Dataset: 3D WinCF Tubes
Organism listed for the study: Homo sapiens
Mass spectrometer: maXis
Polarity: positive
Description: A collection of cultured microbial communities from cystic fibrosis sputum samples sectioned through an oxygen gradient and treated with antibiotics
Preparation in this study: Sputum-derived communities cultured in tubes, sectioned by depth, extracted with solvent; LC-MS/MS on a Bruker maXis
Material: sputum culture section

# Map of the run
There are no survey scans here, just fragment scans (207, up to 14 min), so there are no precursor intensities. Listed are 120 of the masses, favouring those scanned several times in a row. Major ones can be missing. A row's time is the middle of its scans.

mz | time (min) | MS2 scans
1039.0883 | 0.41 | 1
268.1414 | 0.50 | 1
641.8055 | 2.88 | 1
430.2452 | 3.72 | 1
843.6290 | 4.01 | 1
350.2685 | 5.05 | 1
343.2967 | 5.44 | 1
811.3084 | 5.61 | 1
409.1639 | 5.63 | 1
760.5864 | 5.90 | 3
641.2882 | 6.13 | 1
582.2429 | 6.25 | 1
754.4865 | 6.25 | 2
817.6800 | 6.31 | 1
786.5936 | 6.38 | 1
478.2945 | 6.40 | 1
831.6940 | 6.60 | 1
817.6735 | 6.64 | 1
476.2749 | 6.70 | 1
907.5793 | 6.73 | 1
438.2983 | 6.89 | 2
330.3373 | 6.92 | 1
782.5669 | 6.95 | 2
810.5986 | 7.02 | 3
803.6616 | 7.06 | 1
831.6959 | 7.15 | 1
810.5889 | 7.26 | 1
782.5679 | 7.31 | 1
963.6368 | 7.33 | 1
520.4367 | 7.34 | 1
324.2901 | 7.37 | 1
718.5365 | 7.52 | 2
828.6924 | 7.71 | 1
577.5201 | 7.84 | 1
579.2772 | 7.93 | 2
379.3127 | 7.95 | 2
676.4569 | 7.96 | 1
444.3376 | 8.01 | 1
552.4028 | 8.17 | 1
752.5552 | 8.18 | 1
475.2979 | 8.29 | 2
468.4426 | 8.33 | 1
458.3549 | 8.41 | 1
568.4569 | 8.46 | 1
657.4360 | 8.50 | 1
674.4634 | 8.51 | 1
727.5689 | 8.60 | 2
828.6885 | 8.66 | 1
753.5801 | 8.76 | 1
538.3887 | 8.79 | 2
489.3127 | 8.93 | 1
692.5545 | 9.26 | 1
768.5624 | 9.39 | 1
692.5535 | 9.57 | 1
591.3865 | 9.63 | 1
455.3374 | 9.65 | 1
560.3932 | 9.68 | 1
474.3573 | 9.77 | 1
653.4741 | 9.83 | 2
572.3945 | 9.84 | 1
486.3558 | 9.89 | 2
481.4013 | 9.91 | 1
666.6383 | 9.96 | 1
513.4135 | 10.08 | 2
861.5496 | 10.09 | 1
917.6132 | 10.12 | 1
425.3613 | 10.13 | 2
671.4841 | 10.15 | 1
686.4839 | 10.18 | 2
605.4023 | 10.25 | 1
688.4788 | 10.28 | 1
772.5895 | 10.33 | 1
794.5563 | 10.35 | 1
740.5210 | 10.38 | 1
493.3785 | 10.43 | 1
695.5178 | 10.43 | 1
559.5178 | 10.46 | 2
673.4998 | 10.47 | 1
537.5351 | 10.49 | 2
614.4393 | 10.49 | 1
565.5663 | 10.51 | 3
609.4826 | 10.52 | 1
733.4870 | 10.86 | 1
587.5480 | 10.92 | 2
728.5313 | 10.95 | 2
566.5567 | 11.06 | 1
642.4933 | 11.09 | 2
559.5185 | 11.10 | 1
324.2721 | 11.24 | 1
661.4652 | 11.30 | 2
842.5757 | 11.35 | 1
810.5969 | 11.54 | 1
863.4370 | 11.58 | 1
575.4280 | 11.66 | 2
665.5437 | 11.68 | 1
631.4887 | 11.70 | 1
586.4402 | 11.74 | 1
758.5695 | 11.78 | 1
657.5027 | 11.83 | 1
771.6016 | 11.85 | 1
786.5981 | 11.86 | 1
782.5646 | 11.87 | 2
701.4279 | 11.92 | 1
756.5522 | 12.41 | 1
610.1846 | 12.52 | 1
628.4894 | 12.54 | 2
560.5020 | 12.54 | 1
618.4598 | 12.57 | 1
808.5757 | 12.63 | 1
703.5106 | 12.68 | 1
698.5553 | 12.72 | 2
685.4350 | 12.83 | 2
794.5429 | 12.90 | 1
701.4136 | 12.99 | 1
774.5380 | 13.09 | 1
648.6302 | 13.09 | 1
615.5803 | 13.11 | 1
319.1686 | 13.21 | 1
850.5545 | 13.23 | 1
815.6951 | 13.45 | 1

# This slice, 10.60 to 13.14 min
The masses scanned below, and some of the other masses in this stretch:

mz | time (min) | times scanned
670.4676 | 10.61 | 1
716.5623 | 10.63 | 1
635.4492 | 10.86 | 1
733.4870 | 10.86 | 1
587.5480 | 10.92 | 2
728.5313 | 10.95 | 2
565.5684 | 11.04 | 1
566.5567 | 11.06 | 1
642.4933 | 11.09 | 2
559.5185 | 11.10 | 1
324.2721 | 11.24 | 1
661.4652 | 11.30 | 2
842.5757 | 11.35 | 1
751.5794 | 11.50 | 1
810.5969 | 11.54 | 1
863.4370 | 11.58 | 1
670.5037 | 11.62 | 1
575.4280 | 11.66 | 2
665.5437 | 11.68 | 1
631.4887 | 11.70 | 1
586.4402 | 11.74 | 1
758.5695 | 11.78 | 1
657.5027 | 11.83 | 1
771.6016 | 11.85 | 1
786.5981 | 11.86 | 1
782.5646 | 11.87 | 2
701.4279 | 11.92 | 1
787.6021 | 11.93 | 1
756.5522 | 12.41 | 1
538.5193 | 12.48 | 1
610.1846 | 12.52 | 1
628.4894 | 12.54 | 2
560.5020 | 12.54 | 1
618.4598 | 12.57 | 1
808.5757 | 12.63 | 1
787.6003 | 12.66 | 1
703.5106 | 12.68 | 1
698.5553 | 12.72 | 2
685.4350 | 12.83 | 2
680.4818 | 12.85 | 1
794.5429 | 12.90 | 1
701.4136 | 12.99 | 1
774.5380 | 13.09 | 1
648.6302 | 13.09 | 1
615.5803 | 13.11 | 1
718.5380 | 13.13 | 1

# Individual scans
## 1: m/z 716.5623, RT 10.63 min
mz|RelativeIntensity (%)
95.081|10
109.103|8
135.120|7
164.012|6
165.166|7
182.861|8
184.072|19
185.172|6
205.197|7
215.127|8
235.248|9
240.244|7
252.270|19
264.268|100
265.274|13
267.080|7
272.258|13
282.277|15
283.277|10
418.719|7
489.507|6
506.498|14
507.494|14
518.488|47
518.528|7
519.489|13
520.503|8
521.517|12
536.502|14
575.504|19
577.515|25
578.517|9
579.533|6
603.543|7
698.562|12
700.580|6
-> A weak lead: HexCer 34:1;O3, C40H77NO9, [M+H]+.
Peak assignments:
215.127 C11H19O4+
252.270 C17H34N+
264.268 C18H34N+
272.258 C16H34NO2+
282.277 C18H36NO+
507.494 C37H63+
518.488 C34H64NO2+
518.528 C35H68NO+
520.503 C34H66NO2+
536.502 C34H66NO3+
575.504 C37H67O4+
577.515 C37H69O4+
579.533 C37H71O4+

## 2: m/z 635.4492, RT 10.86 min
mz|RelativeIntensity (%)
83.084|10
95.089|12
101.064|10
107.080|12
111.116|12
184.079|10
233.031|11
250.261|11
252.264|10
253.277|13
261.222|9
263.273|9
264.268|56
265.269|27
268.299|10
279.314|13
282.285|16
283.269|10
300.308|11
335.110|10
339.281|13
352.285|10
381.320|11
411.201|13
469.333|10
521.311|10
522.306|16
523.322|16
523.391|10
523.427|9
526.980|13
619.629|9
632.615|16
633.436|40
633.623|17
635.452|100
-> Ion formula probably C35H64NaO8+. Another ion of the same compound would help confirm this.

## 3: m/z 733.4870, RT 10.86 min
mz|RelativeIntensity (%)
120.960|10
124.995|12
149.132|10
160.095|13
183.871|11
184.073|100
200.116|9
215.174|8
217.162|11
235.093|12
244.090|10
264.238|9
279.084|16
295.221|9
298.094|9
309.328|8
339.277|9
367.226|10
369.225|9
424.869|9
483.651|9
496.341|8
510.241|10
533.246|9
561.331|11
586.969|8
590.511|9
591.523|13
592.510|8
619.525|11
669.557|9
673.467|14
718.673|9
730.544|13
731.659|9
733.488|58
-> Precursor loses C2H4O2 to 673.467. Low-mass fragments fit 149.132 C11H17+.

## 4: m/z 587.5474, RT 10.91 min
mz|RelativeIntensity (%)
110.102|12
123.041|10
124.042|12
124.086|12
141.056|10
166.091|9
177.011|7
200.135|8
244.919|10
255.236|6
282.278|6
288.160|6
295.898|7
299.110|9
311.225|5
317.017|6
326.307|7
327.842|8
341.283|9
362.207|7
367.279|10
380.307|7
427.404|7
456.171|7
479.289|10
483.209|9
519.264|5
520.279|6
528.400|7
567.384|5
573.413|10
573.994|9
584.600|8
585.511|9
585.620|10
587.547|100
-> Ion formula probably C36H72N2NaO2+. Another ion of the same compound would help confirm this.

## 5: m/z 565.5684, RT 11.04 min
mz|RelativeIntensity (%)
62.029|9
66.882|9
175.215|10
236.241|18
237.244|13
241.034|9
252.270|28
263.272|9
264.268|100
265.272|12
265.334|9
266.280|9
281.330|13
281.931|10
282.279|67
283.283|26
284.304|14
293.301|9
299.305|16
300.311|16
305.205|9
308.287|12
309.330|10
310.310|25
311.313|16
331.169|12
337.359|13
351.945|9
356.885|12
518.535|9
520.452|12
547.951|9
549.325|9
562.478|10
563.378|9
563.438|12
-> [M+H]+ of C36H72N2O2; a weak lead is N-[2-(hexadecanoylamino)ethyl]octadecanamide, CCCCCCCCCCCCCCCCCC(=O)NCCNC(=O)CCCCCCCCCCCCCCC or something close to it. This scan alone may not settle the call.
Peak assignments:
263.272 C19H35+
264.268 C18H34N+
282.279 C18H36NO+
299.305 C18H39N2O+
310.310 C20H40NO+
337.359 C22H45N2+

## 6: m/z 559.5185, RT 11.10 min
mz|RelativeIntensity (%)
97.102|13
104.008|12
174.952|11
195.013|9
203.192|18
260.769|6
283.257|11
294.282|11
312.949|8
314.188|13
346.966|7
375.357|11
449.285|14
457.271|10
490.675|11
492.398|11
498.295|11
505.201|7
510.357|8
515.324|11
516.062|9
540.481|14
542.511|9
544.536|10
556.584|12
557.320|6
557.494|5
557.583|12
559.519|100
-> Ion formula probably C34H68N2NaO2+. Another ion of the same compound would help confirm this.

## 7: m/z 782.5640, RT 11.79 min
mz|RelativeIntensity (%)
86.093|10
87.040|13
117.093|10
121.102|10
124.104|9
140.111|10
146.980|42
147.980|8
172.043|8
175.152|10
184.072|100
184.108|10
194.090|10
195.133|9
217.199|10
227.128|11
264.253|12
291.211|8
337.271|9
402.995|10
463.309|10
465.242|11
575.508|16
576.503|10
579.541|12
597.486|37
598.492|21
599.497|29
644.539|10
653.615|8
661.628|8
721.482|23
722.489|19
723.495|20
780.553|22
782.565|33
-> Likely the lipid PC 36:4 (C44H80NO8P, [M+H]+). This scan alone may not settle the call.
Peak assignments:
121.102 C9H13+
184.108 C6H19NO3P+
227.128 C12H19O4+
291.211 C22H27+
337.271 C21H37O3+
723.495 C41H72O8P+ (C3H9N lost)
782.565 C44H81NO8P+ (precursor)

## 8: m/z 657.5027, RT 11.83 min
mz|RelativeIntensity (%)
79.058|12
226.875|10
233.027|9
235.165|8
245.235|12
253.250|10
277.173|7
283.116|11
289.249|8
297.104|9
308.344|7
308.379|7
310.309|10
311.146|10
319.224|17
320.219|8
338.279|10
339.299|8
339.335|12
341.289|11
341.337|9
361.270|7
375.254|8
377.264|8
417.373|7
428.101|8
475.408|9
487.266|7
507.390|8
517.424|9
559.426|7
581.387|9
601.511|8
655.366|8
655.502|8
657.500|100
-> Ion formula probably C39H70NaO6+. Another ion of the same compound would help confirm this.

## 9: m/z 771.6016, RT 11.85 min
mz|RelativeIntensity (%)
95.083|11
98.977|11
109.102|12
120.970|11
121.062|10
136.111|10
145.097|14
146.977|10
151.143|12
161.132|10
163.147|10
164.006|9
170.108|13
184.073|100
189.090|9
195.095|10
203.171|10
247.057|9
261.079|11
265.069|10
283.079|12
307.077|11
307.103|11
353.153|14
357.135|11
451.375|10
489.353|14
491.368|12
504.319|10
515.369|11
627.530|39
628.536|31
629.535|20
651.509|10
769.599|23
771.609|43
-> Ion formula probably C43H84N2O7P+.

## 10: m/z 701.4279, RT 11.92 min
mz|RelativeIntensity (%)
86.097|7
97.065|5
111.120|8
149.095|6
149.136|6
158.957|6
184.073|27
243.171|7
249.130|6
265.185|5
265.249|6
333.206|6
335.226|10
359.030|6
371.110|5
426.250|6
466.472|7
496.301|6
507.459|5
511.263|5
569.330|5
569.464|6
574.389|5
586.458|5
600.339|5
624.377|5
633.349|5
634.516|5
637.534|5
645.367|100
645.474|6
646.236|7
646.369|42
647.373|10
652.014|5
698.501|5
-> Precursor loses C4H8 to 645.367. Low-mass fragments fit 86.097 C5H12N+.

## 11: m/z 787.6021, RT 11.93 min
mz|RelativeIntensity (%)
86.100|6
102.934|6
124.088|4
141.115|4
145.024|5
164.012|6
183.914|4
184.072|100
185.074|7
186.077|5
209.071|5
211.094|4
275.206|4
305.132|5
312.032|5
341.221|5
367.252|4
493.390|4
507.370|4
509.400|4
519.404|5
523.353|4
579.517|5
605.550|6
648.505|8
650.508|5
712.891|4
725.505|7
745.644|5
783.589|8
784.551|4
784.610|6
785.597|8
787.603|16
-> Ion formula probably C43H84N2O8P+. This scan alone may not settle the call.
Peak assignments:
145.024 C4H5N2O4+
519.404 C32H55O5+
523.353 C25H52N2O7P+
579.517 C32H72N2O4P+

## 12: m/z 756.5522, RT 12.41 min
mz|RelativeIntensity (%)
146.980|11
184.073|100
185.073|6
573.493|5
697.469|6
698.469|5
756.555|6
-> Likely the lipid PC 34:3 (C42H78NO8P, [M+H]+).
Peak assignments:
698.469 C38H69NO8P+ (C4H10 lost)
756.555 C42H79NO8P+ (precursor)

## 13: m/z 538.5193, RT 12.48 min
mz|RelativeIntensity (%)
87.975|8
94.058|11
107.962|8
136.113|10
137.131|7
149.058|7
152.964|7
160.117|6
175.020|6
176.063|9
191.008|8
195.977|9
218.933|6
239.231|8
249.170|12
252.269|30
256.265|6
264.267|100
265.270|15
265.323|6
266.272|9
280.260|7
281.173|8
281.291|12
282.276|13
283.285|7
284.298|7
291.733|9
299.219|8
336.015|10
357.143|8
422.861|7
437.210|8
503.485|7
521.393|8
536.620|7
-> Lipid: Cer 18:1;O2/16:0 (C34H67NO3, [M+H]+).
Peak assignments:
137.131 C10H17+
252.269 C17H34N+
256.265 C16H34NO+
264.267 C18H34N+
280.260 C18H34NO+
282.276 C18H36NO+
503.485 C34H63O2+ (H2O + NH3 lost)

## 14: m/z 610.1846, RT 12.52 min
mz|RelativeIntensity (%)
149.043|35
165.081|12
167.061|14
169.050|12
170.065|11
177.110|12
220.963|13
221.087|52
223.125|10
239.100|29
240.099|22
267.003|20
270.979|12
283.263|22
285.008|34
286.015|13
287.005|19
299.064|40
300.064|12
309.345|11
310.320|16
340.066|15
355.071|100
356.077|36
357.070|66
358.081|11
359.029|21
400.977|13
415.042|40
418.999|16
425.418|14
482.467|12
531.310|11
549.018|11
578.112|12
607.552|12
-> Reads as siloxane background ion. This scan alone may not settle the call.

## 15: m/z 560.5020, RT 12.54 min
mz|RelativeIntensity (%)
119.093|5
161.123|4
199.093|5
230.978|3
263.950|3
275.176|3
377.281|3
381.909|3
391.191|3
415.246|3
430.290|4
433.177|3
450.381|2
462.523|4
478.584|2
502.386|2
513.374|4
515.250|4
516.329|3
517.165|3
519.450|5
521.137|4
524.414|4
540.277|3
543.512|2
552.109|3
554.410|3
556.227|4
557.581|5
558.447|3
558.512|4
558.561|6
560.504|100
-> Comes out with scan 13, and together they fit one molecule, C34H67NO3, as [M+H]+ there and [M+Na]+ here. So this ion is probably C34H67NNaO3+.

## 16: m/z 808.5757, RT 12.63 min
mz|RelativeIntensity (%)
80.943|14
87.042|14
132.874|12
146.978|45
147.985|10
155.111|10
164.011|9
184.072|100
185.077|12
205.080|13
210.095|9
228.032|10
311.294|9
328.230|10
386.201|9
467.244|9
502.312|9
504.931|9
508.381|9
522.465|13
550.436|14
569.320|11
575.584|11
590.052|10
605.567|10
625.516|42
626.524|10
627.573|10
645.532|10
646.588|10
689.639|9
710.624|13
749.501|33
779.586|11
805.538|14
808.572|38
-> Ion formula probably C44H84NNaO8P+. Another ion of the same compound would help confirm this.
Peak assignments:
311.294 C20H39O2+
569.320 C28H51NaO8P+
605.567 C43H73O+
627.573 C42H75O3+
749.501 C41H75NaO8P+ (C3H9N lost)
808.572 C44H84NNaO8P+ (precursor)

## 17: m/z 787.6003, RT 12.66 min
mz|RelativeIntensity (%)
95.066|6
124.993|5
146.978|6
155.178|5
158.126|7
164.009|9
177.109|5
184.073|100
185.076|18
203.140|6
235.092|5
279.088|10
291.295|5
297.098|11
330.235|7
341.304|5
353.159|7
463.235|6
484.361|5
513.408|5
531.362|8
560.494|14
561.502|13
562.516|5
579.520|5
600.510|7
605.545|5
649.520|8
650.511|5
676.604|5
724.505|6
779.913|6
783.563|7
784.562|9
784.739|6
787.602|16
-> Ion formula probably C43H84N2O8P+.
Peak assignments:
155.178 C11H23+
164.009 C4H7NO4P+
279.088 C13H16N2O3P+
513.408 C30H58O4P+
562.516 C36H68NO3+
600.510 C35H71NO4P+
649.520 C36H74O7P+
787.602 C43H84N2O8P+ (precursor)

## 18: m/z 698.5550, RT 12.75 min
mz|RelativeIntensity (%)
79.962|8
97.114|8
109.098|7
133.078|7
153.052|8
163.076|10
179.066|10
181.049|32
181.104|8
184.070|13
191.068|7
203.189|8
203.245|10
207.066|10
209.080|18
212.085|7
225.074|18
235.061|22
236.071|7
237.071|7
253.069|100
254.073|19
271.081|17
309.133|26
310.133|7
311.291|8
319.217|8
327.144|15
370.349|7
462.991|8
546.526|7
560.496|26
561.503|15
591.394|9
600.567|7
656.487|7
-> Ion formula probably C40H76NO8+.
Peak assignments:
163.076 C10H11O2+
181.049 C9H9O4+
191.068 C11H11O3+
207.066 C11H11O4+
209.080 C11H13O4+
225.074 C11H13O5+
253.069 C12H13O6+
271.081 C12H15O7+
309.133 C16H21O6+
311.291 C20H39O2+
327.144 C16H23O7+
370.349 C26H44N+
546.526 C36H68NO2+
561.503 C33H69O6+

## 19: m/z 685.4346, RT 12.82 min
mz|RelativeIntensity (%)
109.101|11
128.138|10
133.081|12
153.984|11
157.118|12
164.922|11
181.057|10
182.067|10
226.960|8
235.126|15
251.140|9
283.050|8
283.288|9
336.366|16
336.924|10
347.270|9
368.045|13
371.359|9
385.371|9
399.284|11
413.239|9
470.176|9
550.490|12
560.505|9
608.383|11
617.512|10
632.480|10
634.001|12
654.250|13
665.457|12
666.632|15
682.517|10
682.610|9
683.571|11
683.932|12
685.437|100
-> Ion formula probably C42H63NaO4P+. Another ion of the same compound would help confirm this.

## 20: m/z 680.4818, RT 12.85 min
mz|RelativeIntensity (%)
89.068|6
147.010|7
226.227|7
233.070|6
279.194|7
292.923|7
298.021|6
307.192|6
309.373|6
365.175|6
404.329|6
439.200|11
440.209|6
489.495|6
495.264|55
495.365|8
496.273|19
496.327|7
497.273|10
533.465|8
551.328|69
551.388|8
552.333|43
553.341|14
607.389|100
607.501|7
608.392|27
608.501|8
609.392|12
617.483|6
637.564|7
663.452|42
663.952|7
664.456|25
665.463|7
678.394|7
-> [M+NH4]+ of C42H63O4P, probably Tris(2,4-di-tert-butylphenyl)phosphate, CC(C)(C)c1ccc(OP(=O)(Oc2ccc(C(C)(C)C)cc2C(C)(C)C)Oc2ccc(C(C)(C)C)cc2C(C)(C)C)c(C(C)(C)C)c1.
Ranked candidates for C42H63O4P [M+NH4]+:
0.77 Tris(2,4-di-tert-butylphenyl)phosphate, CC(C)(C)c1ccc(OP(=O)(Oc2ccc(C(C)(C)C)cc2C(C)(C)C)Oc2ccc(C(C)(C)C)cc2C(C)(C)C)c(C(C)(C)C)c1
0.23 not listed
Peak assignments:
439.200 C26H32O4P+
495.264 C30H40O4P+
533.465 C38H61O+
551.328 C34H48O4P+
553.341 C34H50O4P+
607.389 C38H56O4P+ (C4H11N lost)
663.452 C42H64O4P+ (NH3 lost)

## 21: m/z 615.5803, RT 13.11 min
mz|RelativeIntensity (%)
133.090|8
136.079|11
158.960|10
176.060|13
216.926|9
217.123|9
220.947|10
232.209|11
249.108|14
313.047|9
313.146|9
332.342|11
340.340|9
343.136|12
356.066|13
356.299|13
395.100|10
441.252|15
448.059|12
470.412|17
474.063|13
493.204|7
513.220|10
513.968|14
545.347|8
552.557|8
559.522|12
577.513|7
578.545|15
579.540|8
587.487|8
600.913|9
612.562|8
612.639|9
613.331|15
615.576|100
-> Ion formula probably C38H76N2NaO2+. Another ion of the same compound would help confirm this.

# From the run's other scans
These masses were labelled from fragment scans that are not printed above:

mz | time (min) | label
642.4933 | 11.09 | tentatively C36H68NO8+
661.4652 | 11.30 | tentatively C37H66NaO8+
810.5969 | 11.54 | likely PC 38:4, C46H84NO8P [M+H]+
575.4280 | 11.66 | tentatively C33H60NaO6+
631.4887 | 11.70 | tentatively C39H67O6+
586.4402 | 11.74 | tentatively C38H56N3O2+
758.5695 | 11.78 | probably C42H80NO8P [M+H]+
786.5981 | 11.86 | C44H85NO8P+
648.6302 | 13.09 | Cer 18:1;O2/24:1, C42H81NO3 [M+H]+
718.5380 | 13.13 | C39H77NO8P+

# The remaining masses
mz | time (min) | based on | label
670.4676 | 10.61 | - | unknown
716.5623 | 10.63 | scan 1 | tentatively HexCer 34:1;O3, C40H77NO9 [M+H]+
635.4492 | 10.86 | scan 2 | tentatively C35H64NaO8+
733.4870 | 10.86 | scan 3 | unknown
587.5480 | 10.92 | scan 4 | tentatively C36H72N2NaO2+
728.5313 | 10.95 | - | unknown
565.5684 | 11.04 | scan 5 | tentatively N-[2-(hexadecanoylamino)ethyl]octadecanamide or an isomer, C36H72N2O2 [M+H]+, usually a lab contaminant
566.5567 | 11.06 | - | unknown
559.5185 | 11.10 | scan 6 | tentatively C34H68N2NaO2+
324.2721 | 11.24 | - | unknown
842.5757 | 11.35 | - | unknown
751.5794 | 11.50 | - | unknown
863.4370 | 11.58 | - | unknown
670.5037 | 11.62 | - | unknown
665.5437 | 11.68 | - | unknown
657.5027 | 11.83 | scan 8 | tentatively C39H70NaO6+
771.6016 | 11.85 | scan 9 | tentatively C43H84N2O7P+
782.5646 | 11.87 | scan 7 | likely PC 36:4, C44H80NO8P [M+H]+
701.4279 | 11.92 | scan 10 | unknown
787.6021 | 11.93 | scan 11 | tentatively C43H84N2O8P+
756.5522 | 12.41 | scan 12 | likely PC 34:3, C42H78NO8P [M+H]+
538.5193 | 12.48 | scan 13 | Cer 18:1;O2/16:0, C34H67NO3 [M+H]+
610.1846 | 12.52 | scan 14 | probably a siloxane background ion
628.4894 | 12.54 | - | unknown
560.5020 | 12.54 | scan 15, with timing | probably [M+Na]+ of the molecule that gives 538.5193 (Cer 18:1;O2/16:0)
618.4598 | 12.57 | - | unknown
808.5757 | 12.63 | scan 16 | tentatively C44H84NNaO8P+
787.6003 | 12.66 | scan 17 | tentatively C43H84N2O8P+
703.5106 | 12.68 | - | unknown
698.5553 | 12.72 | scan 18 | tentatively C40H76NO8+
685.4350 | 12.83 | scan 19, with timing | probably [M+Na]+ of the molecule that gives 680.4818 (likely Tris(2,4-di-tert-butylphenyl)phosphate), usually a lab contaminant
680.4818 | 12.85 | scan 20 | likely Tris(2,4-di-tert-butylphenyl)phosphate, C42H63O4P [M+NH4]+, usually a lab contaminant
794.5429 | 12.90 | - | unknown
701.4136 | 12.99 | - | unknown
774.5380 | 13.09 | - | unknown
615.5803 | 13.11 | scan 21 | tentatively C38H76N2NaO2+

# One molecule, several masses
- At 12.48 min, 2 masses probably come from one molecule, Cer 18:1;O2/16:0 (C34H67NO3): 538.5193 [M+H]+ and 560.5020 [M+Na]+.
- At 12.85 min, 2 masses probably come from one molecule, likely Tris(2,4-di-tert-butylphenyl)phosphate (C42H63O4P), usually a lab contaminant: 680.4818 [M+NH4]+ and 685.4350 [M+Na]+.